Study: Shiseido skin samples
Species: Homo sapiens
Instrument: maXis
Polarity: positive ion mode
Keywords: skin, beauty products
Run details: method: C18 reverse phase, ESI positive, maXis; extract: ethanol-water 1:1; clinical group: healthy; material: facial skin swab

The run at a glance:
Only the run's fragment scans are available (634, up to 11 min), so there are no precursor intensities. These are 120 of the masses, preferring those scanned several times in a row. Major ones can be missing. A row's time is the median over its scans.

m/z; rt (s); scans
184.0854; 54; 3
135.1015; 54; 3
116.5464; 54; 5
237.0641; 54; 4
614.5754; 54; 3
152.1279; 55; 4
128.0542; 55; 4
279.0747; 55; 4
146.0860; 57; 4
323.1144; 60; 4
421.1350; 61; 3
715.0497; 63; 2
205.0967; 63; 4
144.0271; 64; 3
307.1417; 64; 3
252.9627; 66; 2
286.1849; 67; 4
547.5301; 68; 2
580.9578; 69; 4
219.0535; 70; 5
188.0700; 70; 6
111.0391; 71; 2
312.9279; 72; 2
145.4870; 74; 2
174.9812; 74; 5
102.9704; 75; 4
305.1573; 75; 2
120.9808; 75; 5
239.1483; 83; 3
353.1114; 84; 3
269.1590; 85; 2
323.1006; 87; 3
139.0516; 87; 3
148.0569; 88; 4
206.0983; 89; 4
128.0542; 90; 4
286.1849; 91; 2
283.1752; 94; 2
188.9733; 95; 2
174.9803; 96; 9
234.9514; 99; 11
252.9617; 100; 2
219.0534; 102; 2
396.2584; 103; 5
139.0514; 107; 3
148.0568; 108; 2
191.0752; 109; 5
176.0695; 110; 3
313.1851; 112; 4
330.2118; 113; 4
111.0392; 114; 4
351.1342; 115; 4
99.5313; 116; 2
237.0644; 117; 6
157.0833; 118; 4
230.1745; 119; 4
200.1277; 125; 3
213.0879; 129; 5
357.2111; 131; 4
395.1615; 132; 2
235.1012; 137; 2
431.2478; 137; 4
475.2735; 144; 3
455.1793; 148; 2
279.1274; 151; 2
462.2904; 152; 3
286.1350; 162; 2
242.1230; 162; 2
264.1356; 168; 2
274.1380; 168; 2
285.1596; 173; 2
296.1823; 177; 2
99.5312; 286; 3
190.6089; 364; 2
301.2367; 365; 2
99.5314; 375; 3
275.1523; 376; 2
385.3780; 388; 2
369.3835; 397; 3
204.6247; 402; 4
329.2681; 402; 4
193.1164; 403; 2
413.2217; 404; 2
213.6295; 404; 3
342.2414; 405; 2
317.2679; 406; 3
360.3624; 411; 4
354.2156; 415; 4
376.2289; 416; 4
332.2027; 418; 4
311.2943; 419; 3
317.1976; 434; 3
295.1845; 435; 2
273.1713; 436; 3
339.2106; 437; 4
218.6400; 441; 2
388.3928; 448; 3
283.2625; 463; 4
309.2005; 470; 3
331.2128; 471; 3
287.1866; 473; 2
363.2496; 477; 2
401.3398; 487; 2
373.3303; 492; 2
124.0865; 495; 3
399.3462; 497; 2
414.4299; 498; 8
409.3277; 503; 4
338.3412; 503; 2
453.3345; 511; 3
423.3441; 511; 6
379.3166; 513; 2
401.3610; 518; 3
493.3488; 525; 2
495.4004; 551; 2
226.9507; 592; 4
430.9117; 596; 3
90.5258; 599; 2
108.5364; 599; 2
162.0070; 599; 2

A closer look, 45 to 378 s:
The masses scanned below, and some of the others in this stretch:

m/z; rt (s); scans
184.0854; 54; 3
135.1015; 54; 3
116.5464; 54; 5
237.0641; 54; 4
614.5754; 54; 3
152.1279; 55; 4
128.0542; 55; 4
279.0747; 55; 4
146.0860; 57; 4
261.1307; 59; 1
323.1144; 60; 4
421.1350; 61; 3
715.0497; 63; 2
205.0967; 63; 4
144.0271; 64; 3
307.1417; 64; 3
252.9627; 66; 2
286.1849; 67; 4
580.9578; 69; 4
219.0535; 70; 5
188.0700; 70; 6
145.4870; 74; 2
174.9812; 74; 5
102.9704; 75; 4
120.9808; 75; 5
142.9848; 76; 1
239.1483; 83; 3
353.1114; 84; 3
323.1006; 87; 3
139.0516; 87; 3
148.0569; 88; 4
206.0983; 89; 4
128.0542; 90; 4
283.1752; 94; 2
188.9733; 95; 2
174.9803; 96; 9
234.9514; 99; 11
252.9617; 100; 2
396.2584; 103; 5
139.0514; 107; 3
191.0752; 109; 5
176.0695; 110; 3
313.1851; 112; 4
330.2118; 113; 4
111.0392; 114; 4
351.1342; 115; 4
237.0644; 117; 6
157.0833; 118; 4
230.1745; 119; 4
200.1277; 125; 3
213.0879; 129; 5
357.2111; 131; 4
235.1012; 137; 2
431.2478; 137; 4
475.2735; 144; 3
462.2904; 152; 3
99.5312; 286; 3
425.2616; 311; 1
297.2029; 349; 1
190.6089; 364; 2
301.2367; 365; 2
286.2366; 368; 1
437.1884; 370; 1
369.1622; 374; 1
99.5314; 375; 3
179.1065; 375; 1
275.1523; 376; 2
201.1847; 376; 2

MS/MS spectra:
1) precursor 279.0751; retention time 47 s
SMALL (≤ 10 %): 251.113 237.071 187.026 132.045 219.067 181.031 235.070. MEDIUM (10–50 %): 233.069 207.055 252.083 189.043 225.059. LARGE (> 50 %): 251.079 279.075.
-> Best ion formula, uncertain: C16H11N2O3+. This scan alone may not settle the call.
Peak assignments:
279.075 precursor
251.079 C15H11N2O2+ (loss of CO)
233.069 C15H9N2O+ (loss of CH2O2)
207.055 C13H7N2O+ (loss of C3H4O2)
132.045 C8H6NO+

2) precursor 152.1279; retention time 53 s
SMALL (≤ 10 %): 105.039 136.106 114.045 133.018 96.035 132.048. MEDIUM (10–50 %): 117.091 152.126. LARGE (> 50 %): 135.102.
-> C6H18NO3+; most likely C6H14O3 as [M+NH4]+. No structure assigned. Likely class: Organooxygen compounds.
Ranked candidates for C6H14O3 [M+NH4]+:
17% 1,1'-oxydi-2-propanol, CC(O)COCC(C)O
12% poly(propylene glycol) macromolecule, CC(O)COC(C)CO
7% 3-(3-hydroxypropoxy)propan-1-ol, OCCCOCCCO
64% other
Peak assignments:
152.126 precursor
135.102 C6H15O3+ (loss of NH3)
117.091 C6H13O2+ (loss of H2O + NH3)

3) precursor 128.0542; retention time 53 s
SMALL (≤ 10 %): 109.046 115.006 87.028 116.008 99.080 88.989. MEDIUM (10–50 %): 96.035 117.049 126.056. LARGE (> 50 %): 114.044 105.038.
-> Best ion formula, uncertain: C6H10NS+. This scan alone may not settle the call. Much of the strong signal is not assigned to this ion.

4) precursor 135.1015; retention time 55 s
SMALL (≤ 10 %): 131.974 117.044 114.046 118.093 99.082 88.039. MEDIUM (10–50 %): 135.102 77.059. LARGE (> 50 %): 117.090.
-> Appears at about the same time as scan 2, and the two masses fit one molecule, C6H14O3, as [M+NH4]+ there and [M+H]+ here. The ion is then C6H15O3+.
Peak assignments:
135.102 precursor
117.090 C6H13O2+ (loss of H2O)
99.082 C6H11O+ (loss of 2 H2O)
77.059 C3H9O2+ (loss of C3H6O)

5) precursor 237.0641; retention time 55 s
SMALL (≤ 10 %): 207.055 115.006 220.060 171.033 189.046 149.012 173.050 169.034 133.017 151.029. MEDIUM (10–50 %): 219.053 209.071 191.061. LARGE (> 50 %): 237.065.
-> Reads as metal adduct ion.

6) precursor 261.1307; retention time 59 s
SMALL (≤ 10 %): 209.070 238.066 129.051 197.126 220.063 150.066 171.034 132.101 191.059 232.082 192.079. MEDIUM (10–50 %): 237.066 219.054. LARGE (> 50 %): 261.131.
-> Best ion formula, uncertain: C10H22NaO6+. Another ion of the same compound would help confirm this.

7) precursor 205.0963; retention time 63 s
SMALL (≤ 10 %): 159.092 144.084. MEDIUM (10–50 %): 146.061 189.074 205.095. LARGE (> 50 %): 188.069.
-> [M+H]+ of C11H12N2O2, probably Tryptophan, NC(Cc1c[nH]c2ccccc12)C(=O)O. Likely class: Indoles and derivatives.
Ranked candidates for C11H12N2O2 [M+H]+:
81% Tryptophan, NC(Cc1c[nH]c2ccccc12)C(=O)O
19% other
Peak assignments:
205.095 precursor
188.069 C11H10NO2+ (loss of NH3)
159.092 C10H11N2+ tryptophan immonium
146.061 C9H8NO+ (loss of C2H5NO)

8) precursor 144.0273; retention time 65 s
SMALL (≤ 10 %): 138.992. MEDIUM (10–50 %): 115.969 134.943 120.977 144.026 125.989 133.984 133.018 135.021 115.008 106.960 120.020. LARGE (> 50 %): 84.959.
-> Reads as inorganic or metal-containing ion.

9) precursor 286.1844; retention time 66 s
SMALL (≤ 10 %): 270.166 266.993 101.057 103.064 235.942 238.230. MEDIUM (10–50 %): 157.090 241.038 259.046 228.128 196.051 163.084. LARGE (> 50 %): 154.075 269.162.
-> Best ion formula, uncertain: C11H28NO7+. This scan alone may not settle the call. Much of the strong signal is not assigned to this ion.

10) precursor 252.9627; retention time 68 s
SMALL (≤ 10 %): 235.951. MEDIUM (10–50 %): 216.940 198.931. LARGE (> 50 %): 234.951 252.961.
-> Reads as inorganic or metal-containing ion.

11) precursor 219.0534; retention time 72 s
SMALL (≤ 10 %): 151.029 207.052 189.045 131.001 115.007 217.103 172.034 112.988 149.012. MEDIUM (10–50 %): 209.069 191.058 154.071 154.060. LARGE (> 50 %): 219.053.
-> Reads as calcium adduct ion (CaC7H15O5+). This scan alone may not settle the call.

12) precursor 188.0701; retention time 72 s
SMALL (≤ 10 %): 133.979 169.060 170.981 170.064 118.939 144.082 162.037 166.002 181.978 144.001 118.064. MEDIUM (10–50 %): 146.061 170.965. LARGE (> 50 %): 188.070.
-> Composition C11H10NO2+; not identified further.

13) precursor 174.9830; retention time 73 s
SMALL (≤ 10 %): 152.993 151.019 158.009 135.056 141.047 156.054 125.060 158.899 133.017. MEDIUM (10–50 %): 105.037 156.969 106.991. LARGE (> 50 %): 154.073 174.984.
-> Reads as inorganic or metal-containing ion. This scan alone may not settle the call.

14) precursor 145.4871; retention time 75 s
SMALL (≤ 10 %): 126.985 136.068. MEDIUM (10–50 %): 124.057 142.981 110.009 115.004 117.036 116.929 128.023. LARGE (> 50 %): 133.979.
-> Reads as inorganic or metal-containing ion. This scan alone may not settle the call.

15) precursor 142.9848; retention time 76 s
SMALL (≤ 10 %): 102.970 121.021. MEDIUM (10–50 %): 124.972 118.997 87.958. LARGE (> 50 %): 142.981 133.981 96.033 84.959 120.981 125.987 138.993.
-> Reads as inorganic or metal-containing ion.

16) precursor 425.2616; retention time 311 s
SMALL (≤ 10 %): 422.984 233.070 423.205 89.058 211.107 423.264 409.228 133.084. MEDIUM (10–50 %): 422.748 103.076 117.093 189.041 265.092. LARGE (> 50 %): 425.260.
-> Small ions: 117.093 C6H13O2+, 89.058 C4H9O2+. Often a marker: 89.058 (polyethylene glycol unit); isomers are possible.

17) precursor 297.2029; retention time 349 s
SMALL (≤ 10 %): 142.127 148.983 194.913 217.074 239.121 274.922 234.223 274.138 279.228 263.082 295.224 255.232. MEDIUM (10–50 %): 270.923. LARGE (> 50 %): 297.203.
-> Composition C15H30NaO4+; not identified further. Another ion of the same compound would help confirm this.

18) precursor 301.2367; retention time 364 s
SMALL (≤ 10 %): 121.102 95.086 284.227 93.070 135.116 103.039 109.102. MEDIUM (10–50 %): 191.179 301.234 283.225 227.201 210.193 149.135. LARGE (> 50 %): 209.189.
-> C17H33O4+; most likely C17H32O4 as [M+H]+. No structure assigned. Likely class: Glycerolipids.
Peak assignments:
301.234 precursor
283.225 C17H31O3+ (loss of H2O)
227.201 C14H27O2+ (loss of C3H6O2)
209.189 C14H25O+ (loss of C3H8O3)
191.179 C14H23+
135.116 C10H15+
121.102 C9H13+
109.102 C8H13+
103.039 C4H7O3+
95.086 C7H11+
93.070 C7H9+

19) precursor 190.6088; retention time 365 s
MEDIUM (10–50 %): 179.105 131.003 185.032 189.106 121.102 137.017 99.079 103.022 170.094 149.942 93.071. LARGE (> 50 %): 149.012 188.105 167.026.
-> No confident match or formula.

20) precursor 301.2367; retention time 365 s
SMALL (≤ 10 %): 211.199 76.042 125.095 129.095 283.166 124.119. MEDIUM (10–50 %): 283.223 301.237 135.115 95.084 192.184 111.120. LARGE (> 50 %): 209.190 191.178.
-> C17H33O4+; most likely C17H32O4 as [M+H]+. No structure assigned. This scan alone may not settle the call.
Peak assignments:
301.237 precursor
209.190 C14H25O+ (loss of C3H8O3)
191.178 C14H23+
125.095 C8H13O+
95.084 C7H11+

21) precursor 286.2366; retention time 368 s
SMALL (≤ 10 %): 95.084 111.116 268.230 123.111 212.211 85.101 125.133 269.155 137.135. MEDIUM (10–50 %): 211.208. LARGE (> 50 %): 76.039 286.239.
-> [M+H]+ of C16H31NO3; probably Gly-C14:0, CCCCCCCCCCCCCC(=O)NCC(=O)O or a near isomer. Likely class: Carboxylic acids and derivatives.
Peak assignments:
286.239 precursor
268.230 C16H30NO2+ (loss of H2O)
211.208 C14H27O+ (loss of C2H5NO2)
125.133 C9H17+
111.116 C8H15+
95.084 C7H11+
85.101 C6H13+
76.039 C2H6NO2+

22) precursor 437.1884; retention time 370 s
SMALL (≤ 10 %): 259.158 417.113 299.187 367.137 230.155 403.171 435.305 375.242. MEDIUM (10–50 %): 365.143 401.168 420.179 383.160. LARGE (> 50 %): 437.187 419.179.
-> Ranked ion formulas (unconfirmed): C16H29N4O10+, score 0.26. Losses from the precursor: H2O to 419.179, 2 H2O to 401.168, 3 H2O to 383.160.

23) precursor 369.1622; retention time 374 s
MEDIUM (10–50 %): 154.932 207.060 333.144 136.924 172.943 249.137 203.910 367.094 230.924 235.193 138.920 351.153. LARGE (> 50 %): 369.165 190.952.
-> Losses from the precursor: H2O to 351.153, 2 H2O to 333.144.

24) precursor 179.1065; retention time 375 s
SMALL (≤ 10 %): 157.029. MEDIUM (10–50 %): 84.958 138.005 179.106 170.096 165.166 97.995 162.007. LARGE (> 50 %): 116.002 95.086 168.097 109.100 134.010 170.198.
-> Best ion formula, uncertain: C11H15O2+. Much of the strong signal is not assigned to this ion.

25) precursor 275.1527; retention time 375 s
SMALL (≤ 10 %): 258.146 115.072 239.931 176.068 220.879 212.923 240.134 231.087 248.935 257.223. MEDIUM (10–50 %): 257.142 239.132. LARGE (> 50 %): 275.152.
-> Ranked ion formulas (unconfirmed): C14H19N4O2+, score 0.09. Losses from the precursor: H2O to 257.142, 2 H2O to 239.132.

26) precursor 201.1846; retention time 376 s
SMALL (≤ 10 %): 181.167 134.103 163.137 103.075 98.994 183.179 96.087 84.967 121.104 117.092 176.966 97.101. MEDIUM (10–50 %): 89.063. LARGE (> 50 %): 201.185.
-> Best ion formula, uncertain: C12H25O2+.

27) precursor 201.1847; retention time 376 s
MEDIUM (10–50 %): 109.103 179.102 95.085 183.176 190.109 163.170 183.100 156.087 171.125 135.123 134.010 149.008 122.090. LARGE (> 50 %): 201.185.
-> Best ion formula, uncertain: C12H25O2+. This scan alone may not settle the call.

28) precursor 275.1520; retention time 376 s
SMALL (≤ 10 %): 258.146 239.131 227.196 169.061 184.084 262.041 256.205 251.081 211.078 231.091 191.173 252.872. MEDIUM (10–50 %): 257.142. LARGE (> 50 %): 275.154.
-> Losses from the precursor: H2O to 257.142, 2 H2O to 239.131.

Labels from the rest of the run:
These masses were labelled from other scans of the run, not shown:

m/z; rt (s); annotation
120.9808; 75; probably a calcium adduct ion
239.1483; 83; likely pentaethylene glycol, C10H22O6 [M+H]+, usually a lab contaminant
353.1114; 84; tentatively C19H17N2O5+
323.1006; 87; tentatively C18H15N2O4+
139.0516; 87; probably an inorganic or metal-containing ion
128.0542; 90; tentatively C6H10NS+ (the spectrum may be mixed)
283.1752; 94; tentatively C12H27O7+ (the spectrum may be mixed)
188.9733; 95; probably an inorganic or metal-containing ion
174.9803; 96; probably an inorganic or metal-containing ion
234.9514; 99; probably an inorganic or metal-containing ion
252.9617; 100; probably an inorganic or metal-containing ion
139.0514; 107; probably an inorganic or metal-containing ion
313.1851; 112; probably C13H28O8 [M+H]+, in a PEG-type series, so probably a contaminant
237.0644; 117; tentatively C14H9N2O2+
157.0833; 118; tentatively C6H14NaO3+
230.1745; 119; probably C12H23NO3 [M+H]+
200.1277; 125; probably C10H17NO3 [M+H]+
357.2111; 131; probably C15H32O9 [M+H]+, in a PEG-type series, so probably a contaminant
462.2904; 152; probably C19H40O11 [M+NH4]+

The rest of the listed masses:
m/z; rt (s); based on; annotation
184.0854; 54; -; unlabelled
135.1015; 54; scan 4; probably C6H14O3 [M+H]+
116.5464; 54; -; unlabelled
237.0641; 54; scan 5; probably a metal adduct ion
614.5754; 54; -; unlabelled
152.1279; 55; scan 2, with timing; probably [M+NH4]+ of the molecule that gives 135.1015 (C6H14O3)
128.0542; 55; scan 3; tentatively C6H10NS+ (the spectrum may be mixed)
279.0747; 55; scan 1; tentatively C16H11N2O3+
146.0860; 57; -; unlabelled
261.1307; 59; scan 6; tentatively C10H22NaO6+
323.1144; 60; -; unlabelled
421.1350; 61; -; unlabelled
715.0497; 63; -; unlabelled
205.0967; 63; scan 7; likely Tryptophan, C11H12N2O2 [M+H]+
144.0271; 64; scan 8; probably an inorganic or metal-containing ion
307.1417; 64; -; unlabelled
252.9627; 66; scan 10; probably an inorganic or metal-containing ion
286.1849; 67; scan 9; tentatively C11H28NO7+ (the spectrum may be mixed)
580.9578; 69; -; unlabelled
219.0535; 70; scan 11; probably a calcium adduct ion
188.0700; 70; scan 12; probably C11H10NO2+
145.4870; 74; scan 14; probably an inorganic or metal-containing ion
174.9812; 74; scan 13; probably an inorganic or metal-containing ion
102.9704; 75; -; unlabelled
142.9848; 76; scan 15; probably an inorganic or metal-containing ion
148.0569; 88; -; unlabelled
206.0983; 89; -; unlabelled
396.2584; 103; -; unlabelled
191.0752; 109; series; likely a PEG-type polymer or detergent, one of a series 44.026 Da apart in neutral mass
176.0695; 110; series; likely a PEG-type polymer or detergent, one of a series 44.026 Da apart in neutral mass
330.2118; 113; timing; probably [M+NH4]+ of the molecule that gives 313.1851 (C13H28O8), in a PEG-type series, so probably a contaminant
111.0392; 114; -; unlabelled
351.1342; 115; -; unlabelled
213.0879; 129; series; likely a PEG-type polymer or detergent, one of a series 44.026 Da apart in neutral mass
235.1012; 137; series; likely a PEG-type polymer or detergent, one of a series 44.026 Da apart in neutral mass
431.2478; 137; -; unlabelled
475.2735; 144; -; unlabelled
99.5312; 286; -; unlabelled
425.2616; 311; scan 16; unlabelled
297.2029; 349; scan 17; probably C15H30NaO4+
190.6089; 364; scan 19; unlabelled
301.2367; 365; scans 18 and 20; probably C17H32O4 [M+H]+
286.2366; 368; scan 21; likely Gly-C14:0 or an isomer, C16H31NO3 [M+H]+
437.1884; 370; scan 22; unlabelled
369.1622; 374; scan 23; unlabelled
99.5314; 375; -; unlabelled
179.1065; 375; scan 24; tentatively C11H15O2+ (the spectrum may be mixed)
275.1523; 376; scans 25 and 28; unlabelled
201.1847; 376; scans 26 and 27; tentatively C12H25O2+

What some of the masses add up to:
- At 54 s, 2 masses probably come from one molecule, C6H14O3: 135.1015 [M+H]+ and 152.1279 [M+NH4]+.
- At 112 s, 2 masses probably come from one molecule, C13H28O8, in a PEG-type series, so probably a contaminant: 313.1851 [M+H]+ and 330.2118 [M+NH4]+.